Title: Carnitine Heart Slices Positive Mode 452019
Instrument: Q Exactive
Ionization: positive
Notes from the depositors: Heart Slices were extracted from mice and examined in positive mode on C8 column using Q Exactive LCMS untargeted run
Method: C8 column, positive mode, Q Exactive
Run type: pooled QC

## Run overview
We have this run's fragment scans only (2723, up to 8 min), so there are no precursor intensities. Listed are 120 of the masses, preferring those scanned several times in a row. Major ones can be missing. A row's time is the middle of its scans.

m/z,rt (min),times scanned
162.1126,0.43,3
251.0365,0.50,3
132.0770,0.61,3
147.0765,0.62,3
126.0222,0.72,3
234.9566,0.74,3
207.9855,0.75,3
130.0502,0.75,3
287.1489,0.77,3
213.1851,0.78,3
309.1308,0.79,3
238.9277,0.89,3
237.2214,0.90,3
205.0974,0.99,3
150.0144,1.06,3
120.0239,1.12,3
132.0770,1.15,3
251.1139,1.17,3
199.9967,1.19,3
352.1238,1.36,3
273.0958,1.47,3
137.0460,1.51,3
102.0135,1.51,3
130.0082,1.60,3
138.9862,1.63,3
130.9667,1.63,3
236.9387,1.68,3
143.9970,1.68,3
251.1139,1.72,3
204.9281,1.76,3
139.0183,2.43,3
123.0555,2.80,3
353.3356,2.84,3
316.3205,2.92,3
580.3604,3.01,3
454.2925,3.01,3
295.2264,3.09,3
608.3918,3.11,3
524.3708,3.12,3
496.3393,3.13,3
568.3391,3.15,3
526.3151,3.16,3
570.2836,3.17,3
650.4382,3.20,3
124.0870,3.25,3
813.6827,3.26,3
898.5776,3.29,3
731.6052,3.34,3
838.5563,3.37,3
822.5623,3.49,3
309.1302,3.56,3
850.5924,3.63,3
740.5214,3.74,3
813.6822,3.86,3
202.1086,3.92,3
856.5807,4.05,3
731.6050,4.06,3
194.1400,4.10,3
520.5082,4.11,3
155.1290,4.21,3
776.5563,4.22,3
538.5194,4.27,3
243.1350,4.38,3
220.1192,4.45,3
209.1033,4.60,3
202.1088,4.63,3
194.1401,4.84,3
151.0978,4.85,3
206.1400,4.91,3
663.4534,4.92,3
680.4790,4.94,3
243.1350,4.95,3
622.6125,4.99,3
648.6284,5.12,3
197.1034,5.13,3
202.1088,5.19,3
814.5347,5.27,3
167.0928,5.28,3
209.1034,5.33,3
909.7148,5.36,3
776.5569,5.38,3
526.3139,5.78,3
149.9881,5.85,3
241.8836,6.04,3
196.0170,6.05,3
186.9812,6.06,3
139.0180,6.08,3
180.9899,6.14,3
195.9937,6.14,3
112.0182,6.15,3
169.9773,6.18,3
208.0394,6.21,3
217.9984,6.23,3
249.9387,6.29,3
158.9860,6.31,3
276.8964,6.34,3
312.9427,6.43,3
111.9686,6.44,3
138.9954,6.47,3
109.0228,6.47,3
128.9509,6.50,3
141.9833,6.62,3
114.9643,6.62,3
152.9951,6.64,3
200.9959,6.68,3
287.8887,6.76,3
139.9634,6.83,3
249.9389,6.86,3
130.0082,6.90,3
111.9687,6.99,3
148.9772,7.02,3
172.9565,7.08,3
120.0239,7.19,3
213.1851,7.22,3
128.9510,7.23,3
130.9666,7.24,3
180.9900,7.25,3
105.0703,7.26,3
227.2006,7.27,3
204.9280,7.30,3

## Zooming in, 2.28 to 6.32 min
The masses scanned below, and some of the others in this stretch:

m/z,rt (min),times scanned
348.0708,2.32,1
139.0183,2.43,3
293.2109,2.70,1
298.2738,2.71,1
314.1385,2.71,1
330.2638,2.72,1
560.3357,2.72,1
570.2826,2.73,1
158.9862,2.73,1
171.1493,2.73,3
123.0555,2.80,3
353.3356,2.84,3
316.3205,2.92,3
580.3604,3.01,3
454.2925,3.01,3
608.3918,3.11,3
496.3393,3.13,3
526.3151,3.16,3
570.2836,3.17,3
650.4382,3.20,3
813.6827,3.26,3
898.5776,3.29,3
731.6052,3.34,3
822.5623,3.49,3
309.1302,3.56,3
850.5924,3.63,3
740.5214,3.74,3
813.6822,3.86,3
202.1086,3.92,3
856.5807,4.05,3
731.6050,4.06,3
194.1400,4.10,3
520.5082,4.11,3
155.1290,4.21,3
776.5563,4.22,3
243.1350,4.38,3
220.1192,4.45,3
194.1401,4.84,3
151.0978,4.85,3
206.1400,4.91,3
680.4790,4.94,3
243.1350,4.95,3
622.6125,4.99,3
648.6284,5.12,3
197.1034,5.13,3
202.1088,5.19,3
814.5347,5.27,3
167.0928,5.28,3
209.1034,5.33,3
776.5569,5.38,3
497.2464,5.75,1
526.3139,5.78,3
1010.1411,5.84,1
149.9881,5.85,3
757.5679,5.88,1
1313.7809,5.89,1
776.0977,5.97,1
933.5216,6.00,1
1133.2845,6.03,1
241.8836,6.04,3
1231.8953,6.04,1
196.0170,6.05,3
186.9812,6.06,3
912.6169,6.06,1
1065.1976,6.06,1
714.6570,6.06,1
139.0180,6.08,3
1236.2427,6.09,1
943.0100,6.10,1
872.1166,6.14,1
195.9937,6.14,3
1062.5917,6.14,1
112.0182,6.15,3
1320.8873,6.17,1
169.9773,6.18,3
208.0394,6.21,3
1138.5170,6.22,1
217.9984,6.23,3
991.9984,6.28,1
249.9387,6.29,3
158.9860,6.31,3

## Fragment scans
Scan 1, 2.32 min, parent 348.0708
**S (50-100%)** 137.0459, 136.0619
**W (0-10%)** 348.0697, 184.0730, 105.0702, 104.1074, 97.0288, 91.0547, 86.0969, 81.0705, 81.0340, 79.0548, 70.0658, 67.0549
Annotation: [M+H]+ of C10H14N5O7P; probably adenosine 5'-monophosphate, Nc1ncnc2c1ncn2C1OC(COP(=O)(O)O)C(O)C1O or a near isomer. Confidence 0.75. Class: Purine nucleotides.
Fragment ions:
67.0549 C5H7+
70.0658 C4H8N+
79.0548 C6H7+
81.0340 C5H5O+
81.0705 C6H9+
86.0969 C5H12N+
91.0547 C7H7+
97.0288 C5H5O2+
137.0459 C5H5N4O+
348.0697 C10H15N5O7P+ precursor
Candidates for C10H14N5O7P [M+H]+, with the chance of each:
adenosine 5'-monophosphate, Nc1ncnc2c1ncn2C1OC(COP(=O)(O)O)C(O)C1O, p=0.29
2'-Adenylic acid, Nc1ncnc2c1ncn2C1OC(CO)C(O)C1OP(=O)(O)O, p=0.06
3'-AMP, Nc1ncnc2c1ncn2C1OC(CO)C(OP(=O)(O)O)C1O, p=0.06
Nc1ncnc2c1ncn2C1(O)OCC(OCP(=O)(O)O)C1O, p=0.04
7-(5-O-phosphono-ribofuranosyl)-7H-purin-2-amine, N=c1nc2ncn(C3OC(COP(=O)(O)O)C(O)C3O)c2c[nH]1, p=0.03
none of these, p=0.52

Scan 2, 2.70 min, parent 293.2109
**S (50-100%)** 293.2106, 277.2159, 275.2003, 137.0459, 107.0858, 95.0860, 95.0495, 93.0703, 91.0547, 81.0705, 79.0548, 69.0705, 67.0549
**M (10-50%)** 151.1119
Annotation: The ion is C18H29O3+. Confidence 1.00. Class: Fatty Acyls.
Fragment ions:
67.0549 C5H7+
69.0705 C5H9+
79.0548 C6H7+
81.0705 C6H9+
91.0547 C7H7+
93.0703 C7H9+
95.0495 C6H7O+
95.0860 C7H11+
107.0858 C8H11+
151.1119 C10H15O+
275.2003 C18H27O2+
293.2106 C18H29O3+ precursor

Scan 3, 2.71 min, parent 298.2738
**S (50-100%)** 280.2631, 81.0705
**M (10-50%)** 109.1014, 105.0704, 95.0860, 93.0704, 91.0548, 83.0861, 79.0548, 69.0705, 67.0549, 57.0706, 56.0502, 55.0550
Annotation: Tentatively the lipid SPB 18:2;O2 (C18H35NO2, [M+H]+). Confidence 0.53.
Fragment ions:
55.0550 C4H7+
56.0502 C3H6N+
57.0706 C4H9+
67.0549 C5H7+
69.0705 C5H9+
79.0548 C6H7+
81.0705 C6H9+
83.0861 C6H11+
91.0548 C7H7+
93.0704 C7H9+
95.0860 C7H11+
105.0704 C8H9+
109.1014 C8H13+
280.2631 C18H34NO+

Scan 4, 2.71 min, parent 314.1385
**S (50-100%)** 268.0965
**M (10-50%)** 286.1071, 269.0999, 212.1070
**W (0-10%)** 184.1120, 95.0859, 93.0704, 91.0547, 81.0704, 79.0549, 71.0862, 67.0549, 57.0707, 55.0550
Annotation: Likely Coumarin 314, CCOC(=O)c1cc2cc3c4c(c2oc1=O)CCCN4CCC3 (C18H19NO4, [M+H]+). A better scan would help confirm this. Confidence 0.76.
Fragment ions:
55.0550 C4H7+
57.0707 C4H9+
67.0549 C5H7+
71.0862 C5H11+
79.0549 C6H7+
81.0704 C6H9+
91.0547 C7H7+ benzyl/tropylium
93.0704 C7H9+
95.0859 C7H11+
184.1120 C13H14N+
212.1070 C14H14NO+
268.0965 C16H14NO3+
286.1071 C16H16NO4+
Candidates for C18H19NO4 [M+H]+, with the chance of each:
Coumarin 314, CCOC(=O)c1cc2cc3c4c(c2oc1=O)CCCN4CCC3, p=0.76
CCOC(=O)C1=Cc2cc3c4c(c2OC1)C(=O)CCN4CCC3, p=0.03
CCOC(=O)c1c(O)c(-c2ccccc2)c(=O)n2c1CCCC2, p=0.03
none of these, p=0.18

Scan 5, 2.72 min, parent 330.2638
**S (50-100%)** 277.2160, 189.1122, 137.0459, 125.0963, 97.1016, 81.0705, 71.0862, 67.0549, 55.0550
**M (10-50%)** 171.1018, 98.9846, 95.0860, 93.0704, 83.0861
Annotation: Candidate ion formulas, none certain: C18H36NO4+, score 0.83. If C18H36NO4+: assigned product ions: 277.2160 C18H29O2+, 189.1122 C9H17O4+, 171.1018 C9H15O3+, 125.0963 C8H13O+, 97.1016 C7H13+, 95.0860 C7H11+, 93.0704 C7H9+, 83.0861 C6H11+, 81.0705 C6H9+, 71.0862 C5H11+, 67.0549 C5H7+, 55.0550 C4H7+.

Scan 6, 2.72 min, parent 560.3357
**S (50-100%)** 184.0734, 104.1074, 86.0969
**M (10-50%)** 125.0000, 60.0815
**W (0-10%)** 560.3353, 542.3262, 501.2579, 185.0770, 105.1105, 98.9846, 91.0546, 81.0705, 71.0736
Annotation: C28H51NO8P+; most likely C28H50NO8P as [M+H]+. No structure assigned. Confidence 0.98. Class: Glycerophospholipids.
Fragment ions:
60.0815 C3H10N+
81.0705 C6H9+
86.0969 C5H12N+
91.0546 C7H7+
98.9846 H4O4P+
104.1074 C5H14NO+
125.0000 C2H6O4P+
184.0734 C5H15NO4P+
542.3262 C28H49NO7P+
560.3353 C28H51NO8P+ precursor

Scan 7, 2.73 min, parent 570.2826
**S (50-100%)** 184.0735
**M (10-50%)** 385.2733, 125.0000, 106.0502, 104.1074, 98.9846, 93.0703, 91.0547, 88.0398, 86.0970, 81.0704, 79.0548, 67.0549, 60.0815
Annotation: Tentatively the lipid LPS 22:6 (C28H44NO9P, [M+H]+). A better scan would help confirm this. Confidence 0.58.
Fragment ions:
60.0815 C3H10N+
67.0549 C5H7+
79.0548 C6H7+
81.0704 C6H9+
86.0970 C5H12N+
88.0398 C3H6NO2+
91.0547 C7H7+
93.0703 C7H9+
98.9846 H4O4P+
104.1074 C5H14NO+
106.0502 C3H8NO3+
125.0000 C2H6O4P+
184.0735 C5H15NO4P+

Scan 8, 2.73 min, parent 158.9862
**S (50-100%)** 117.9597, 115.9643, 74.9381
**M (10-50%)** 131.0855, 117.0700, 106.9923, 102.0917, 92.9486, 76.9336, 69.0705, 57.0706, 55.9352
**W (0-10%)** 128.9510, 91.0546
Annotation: Likely inorganic or metal-containing ion. A better scan would help confirm this. Confidence 0.78.

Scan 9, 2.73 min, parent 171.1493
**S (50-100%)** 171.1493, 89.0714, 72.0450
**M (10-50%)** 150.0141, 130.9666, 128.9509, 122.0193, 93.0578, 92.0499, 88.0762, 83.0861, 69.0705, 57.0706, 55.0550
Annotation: C9H19N2O+; most likely C9H18N2O as [M+H]+. No structure assigned. Confidence 0.82.
Fragment ions:
55.0550 C4H7+
57.0706 C4H9+
69.0705 C5H9+
72.0450 C3H6NO+
83.0861 C6H11+
88.0762 C4H10NO+
89.0714 C3H9N2O+
92.0499 C6H6N+
93.0578 C6H7N+•
171.1493 C9H19N2O+ precursor

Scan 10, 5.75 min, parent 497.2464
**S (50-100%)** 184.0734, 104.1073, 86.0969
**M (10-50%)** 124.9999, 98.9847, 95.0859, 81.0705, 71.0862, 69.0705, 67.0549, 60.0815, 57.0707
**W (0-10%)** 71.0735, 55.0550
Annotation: Low-mass fragments fit 104.1073 C5H14NO+, 95.0859 C7H11+, 86.0969 C5H12N+, 81.0705 C6H9+, 71.0862 C5H11+, 69.0705 C5H9+, 67.0549 C5H7+, 60.0815 C3H10N+, 57.0707 C4H9+, 55.0550 C4H7+.

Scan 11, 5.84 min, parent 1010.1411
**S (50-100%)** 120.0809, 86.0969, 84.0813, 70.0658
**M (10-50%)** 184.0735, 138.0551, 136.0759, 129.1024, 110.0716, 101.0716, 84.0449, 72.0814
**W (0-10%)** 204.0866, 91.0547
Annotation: Low-mass fragments fit 120.0809 C8H10N+, 110.0716 C5H8N3+, 101.0716 C4H9N2O+, 91.0547 C7H7+, 86.0969 C5H12N+, 84.0813 C5H10N+, 84.0449 C4H6NO+, 72.0814 C4H10N+, 70.0658 C4H8N+.

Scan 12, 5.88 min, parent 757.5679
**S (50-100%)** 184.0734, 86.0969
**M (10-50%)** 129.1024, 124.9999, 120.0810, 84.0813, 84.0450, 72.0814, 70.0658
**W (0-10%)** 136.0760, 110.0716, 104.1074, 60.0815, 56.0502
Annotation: Low-mass fragments fit 120.0810 C8H10N+, 110.0716 C5H8N3+, 104.1074 C5H14NO+, 86.0969 C5H12N+, 84.0813 C5H10N+, 84.0450 C4H6NO+, 72.0814 C4H10N+, 70.0658 C4H8N+, 60.0815 C3H10N+, 56.0502 C3H6N+.

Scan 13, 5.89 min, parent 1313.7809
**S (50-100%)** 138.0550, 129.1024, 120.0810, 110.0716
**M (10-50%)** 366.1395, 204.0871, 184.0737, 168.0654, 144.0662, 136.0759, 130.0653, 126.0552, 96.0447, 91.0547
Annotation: Low-mass fragments fit 144.0662 C6H10NO3+, 130.0653 C9H8N+, 120.0810 C8H10N+, 110.0716 C5H8N3+, 96.0447 C5H6NO+, 91.0547 C7H7+.

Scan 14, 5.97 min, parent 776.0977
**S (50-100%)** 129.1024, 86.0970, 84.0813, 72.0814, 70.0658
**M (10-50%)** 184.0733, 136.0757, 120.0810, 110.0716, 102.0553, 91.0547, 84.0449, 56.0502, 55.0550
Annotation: Low-mass fragments fit 120.0810 C8H10N+, 110.0716 C5H8N3+, 102.0553 C4H8NO2+, 91.0547 C7H7+, 86.0970 C5H12N+, 84.0813 C5H10N+, 84.0449 C4H6NO+, 72.0814 C4H10N+, 70.0658 C4H8N+, 56.0502 C3H6N+, 55.0550 C4H7+.

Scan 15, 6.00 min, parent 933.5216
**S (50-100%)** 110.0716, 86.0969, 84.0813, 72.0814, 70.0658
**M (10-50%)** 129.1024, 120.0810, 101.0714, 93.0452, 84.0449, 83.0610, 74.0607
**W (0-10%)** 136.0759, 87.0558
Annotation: Low-mass fragments fit 120.0810 C8H10N+, 110.0716 C5H8N3+, 101.0714 C4H9N2O+, 93.0452 C5H5N2+, 87.0558 C3H7N2O+, 86.0969 C5H12N+, 84.0813 C5H10N+, 84.0449 C4H6NO+, 83.0610 C4H7N2+, 74.0607 C3H8NO+, 72.0814 C4H10N+, 70.0658 C4H8N+.

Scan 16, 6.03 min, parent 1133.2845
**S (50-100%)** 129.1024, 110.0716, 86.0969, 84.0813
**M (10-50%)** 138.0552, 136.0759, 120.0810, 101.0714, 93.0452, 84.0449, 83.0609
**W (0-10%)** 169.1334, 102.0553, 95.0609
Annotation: Low-mass fragments fit 120.0810 C8H10N+, 110.0716 C5H8N3+, 102.0553 C4H8NO2+, 101.0714 C4H9N2O+, 95.0609 C5H7N2+, 93.0452 C5H5N2+, 86.0969 C5H12N+, 84.0813 C5H10N+, 84.0449 C4H6NO+, 83.0609 C4H7N2+.

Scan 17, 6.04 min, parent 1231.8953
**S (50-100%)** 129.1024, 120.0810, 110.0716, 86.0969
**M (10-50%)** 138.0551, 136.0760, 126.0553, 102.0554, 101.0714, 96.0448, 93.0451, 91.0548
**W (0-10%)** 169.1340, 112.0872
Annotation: Low-mass fragments fit 126.0553 C6H8NO2+, 120.0810 C8H10N+, 112.0872 C5H10N3+, 110.0716 C5H8N3+, 102.0554 C4H8NO2+, 101.0714 C4H9N2O+, 96.0448 C5H6NO+, 93.0451 C5H5N2+, 91.0548 C7H7+, 86.0969 C5H12N+.

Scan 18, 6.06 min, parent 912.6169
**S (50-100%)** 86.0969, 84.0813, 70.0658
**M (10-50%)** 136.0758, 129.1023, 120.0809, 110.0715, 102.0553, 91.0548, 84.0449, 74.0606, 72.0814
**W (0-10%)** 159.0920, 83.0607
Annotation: Low-mass fragments fit 159.0920 C10H11N2+, 120.0809 C8H10N+, 110.0715 C5H8N3+, 102.0553 C4H8NO2+, 91.0548 C7H7+, 86.0969 C5H12N+, 84.0813 C5H10N+, 84.0449 C4H6NO+, 83.0607 C4H7N2+, 74.0606 C3H8NO+, 72.0814 C4H10N+, 70.0658 C4H8N+.

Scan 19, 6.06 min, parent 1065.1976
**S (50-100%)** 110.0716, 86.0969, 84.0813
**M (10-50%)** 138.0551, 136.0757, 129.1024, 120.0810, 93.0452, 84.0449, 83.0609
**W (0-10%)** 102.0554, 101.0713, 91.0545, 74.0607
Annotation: Low-mass fragments fit 120.0810 C8H10N+, 110.0716 C5H8N3+, 102.0554 C4H8NO2+, 101.0713 C4H9N2O+, 93.0452 C5H5N2+, 91.0545 C7H7+, 86.0969 C5H12N+, 84.0813 C5H10N+, 84.0449 C4H6NO+, 83.0609 C4H7N2+, 74.0607 C3H8NO+.

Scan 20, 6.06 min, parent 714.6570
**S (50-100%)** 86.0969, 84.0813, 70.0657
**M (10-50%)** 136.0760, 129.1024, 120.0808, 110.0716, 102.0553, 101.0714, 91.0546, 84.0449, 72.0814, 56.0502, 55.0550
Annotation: Candidate ion formulas, none certain: C43H88NO6+, score 0.21. Low-mass fragments fit 120.0808 C8H10N+, 110.0716 C5H8N3+, 102.0553 C4H8NO2+, 101.0714 C4H9N2O+, 91.0546 C7H7+, 86.0969 C5H12N+, 84.0813 C5H10N+, 84.0449 C4H6NO+, 72.0814 C4H10N+, 70.0657 C4H8N+, 56.0502 C3H6N+, 55.0550 C4H7+.

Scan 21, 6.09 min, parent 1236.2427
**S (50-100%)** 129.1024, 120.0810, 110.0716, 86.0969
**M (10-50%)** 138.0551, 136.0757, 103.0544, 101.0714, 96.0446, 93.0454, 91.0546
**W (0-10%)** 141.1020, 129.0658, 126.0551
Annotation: Low-mass fragments fit 129.0658 C5H9N2O2+, 120.0810 C8H10N+, 110.0716 C5H8N3+, 103.0544 C8H7+, 101.0714 C4H9N2O+, 96.0446 C5H6NO+, 93.0454 C5H5N2+, 91.0546 C7H7+, 86.0969 C5H12N+.

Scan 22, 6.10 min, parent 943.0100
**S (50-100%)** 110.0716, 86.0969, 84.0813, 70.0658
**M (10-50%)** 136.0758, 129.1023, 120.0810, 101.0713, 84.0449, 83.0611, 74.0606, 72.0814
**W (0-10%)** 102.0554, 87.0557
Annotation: Low-mass fragments fit 120.0810 C8H10N+, 110.0716 C5H8N3+, 102.0554 C4H8NO2+, 101.0713 C4H9N2O+, 87.0557 C3H7N2O+, 86.0969 C5H12N+, 84.0813 C5H10N+, 84.0449 C4H6NO+, 83.0611 C4H7N2+, 74.0606 C3H8NO+, 72.0814 C4H10N+, 70.0658 C4H8N+.

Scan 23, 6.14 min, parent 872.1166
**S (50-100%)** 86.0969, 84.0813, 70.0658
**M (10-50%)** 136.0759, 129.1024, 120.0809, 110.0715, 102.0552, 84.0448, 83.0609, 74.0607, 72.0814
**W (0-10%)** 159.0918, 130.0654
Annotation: Low-mass fragments fit 159.0918 C10H11N2+, 130.0654 C9H8N+, 120.0809 C8H10N+, 110.0715 C5H8N3+, 102.0552 C4H8NO2+, 86.0969 C5H12N+, 84.0813 C5H10N+, 84.0448 C4H6NO+, 83.0609 C4H7N2+, 74.0607 C3H8NO+, 72.0814 C4H10N+, 70.0658 C4H8N+.

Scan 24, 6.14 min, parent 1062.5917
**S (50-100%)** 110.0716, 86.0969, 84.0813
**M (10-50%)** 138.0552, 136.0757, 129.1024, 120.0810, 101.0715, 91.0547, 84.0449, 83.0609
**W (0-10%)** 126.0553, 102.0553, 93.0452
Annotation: Low-mass fragments fit 126.0553 C6H8NO2+, 120.0810 C8H10N+, 110.0716 C5H8N3+, 102.0553 C4H8NO2+, 101.0715 C4H9N2O+, 93.0452 C5H5N2+, 91.0547 C7H7+, 86.0969 C5H12N+, 84.0813 C5H10N+, 84.0449 C4H6NO+, 83.0609 C4H7N2+.

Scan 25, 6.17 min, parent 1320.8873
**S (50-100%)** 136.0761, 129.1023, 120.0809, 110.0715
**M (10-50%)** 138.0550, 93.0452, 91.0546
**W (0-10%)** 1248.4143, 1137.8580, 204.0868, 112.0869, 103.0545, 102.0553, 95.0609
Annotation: Low-mass fragments fit 136.0761 C8H10NO+, 120.0809 C8H10N+, 112.0869 C5H10N3+, 110.0715 C5H8N3+, 103.0545 C8H7+, 102.0553 C4H8NO2+, 95.0609 C5H7N2+, 93.0452 C5H5N2+, 91.0546 C7H7+.

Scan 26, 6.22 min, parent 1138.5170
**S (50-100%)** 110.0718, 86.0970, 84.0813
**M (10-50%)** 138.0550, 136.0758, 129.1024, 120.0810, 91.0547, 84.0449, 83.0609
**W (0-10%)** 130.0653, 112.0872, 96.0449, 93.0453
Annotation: Low-mass fragments fit 130.0653 C9H8N+, 120.0810 C8H10N+, 112.0872 C5H10N3+, 110.0718 C5H8N3+, 96.0449 C5H6NO+, 93.0453 C5H5N2+, 91.0547 C7H7+, 86.0970 C5H12N+, 84.0813 C5H10N+, 84.0449 C4H6NO+, 83.0609 C4H7N2+.

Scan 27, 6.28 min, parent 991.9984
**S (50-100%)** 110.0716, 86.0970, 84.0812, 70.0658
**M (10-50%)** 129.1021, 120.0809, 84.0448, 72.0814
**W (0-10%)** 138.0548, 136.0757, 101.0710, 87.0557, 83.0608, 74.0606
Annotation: Low-mass fragments fit 120.0809 C8H10N+, 110.0716 C5H8N3+, 101.0710 C4H9N2O+, 87.0557 C3H7N2O+, 86.0970 C5H12N+, 84.0812 C5H10N+, 84.0448 C4H6NO+, 83.0608 C4H7N2+, 74.0606 C3H8NO+, 72.0814 C4H10N+, 70.0658 C4H8N+.

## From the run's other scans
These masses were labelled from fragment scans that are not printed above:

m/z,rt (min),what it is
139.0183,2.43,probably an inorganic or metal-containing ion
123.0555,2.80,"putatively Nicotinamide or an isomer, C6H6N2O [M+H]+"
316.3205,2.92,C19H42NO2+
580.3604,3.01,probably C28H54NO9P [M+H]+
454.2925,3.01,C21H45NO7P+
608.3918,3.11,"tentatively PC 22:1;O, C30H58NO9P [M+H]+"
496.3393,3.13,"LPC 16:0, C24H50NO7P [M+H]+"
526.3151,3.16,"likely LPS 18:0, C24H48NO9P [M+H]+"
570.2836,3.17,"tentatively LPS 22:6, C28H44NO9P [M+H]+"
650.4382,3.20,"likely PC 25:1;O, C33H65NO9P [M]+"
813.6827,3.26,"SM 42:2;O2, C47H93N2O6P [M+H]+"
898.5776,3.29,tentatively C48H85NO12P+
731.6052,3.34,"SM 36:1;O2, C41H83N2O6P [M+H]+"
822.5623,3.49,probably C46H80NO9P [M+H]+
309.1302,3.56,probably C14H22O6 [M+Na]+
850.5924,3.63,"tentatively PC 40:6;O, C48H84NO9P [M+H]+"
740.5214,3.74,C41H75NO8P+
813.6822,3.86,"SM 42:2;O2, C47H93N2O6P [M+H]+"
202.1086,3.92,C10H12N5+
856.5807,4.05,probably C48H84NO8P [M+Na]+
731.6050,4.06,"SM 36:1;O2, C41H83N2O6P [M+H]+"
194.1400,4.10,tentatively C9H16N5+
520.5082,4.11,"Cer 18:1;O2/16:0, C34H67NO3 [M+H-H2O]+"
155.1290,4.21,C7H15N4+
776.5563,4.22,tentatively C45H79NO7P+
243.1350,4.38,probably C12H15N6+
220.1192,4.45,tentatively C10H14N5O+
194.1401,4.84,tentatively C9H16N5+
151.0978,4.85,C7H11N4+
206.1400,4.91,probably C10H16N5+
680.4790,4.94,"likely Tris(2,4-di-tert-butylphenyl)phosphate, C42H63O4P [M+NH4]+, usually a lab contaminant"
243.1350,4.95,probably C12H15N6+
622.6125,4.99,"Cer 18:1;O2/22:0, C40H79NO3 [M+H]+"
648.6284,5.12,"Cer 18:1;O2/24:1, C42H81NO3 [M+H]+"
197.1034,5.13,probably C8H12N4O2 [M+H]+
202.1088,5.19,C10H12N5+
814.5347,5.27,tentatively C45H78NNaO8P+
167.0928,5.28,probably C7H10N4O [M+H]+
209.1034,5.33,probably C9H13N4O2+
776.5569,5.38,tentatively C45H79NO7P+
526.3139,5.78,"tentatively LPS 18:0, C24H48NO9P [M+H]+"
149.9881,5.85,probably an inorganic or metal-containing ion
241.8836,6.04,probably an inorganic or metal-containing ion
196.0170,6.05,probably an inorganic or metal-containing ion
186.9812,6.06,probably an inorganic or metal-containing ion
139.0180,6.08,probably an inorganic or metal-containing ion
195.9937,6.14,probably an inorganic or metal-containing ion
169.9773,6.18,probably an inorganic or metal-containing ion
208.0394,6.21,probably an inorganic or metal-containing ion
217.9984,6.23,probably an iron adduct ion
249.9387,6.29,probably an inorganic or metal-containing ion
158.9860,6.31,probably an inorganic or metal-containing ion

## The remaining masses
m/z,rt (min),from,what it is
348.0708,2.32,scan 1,"likely adenosine 5'-monophosphate or an isomer, C10H14N5O7P [M+H]+"
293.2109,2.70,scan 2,C18H29O3+
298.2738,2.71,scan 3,"tentatively SPB 18:2;O2, C18H35NO2 [M+H]+"
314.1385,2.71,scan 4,"likely Coumarin 314, C18H19NO4 [M+H]+, usually a lab contaminant"
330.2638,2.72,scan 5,unassigned
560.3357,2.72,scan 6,probably C28H50NO8P [M+H]+
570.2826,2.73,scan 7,"tentatively LPS 22:6, C28H44NO9P [M+H]+"
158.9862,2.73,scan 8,probably an inorganic or metal-containing ion
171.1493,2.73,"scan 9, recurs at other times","probably C9H18N2O [M+H]+ (perhaps background, or a peak's tail)"
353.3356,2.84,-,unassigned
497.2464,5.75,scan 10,unassigned
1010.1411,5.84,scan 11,unassigned
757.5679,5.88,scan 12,unassigned
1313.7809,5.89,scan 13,unassigned
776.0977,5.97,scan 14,unassigned
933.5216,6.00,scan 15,unassigned
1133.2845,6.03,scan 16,unassigned
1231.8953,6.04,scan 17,unassigned
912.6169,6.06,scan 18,unassigned
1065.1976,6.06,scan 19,unassigned
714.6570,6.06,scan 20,unassigned
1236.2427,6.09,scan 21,unassigned
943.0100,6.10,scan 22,unassigned
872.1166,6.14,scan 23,unassigned
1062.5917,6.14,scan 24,unassigned
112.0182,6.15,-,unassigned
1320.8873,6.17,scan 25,unassigned
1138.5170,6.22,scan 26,unassigned
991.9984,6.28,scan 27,unassigned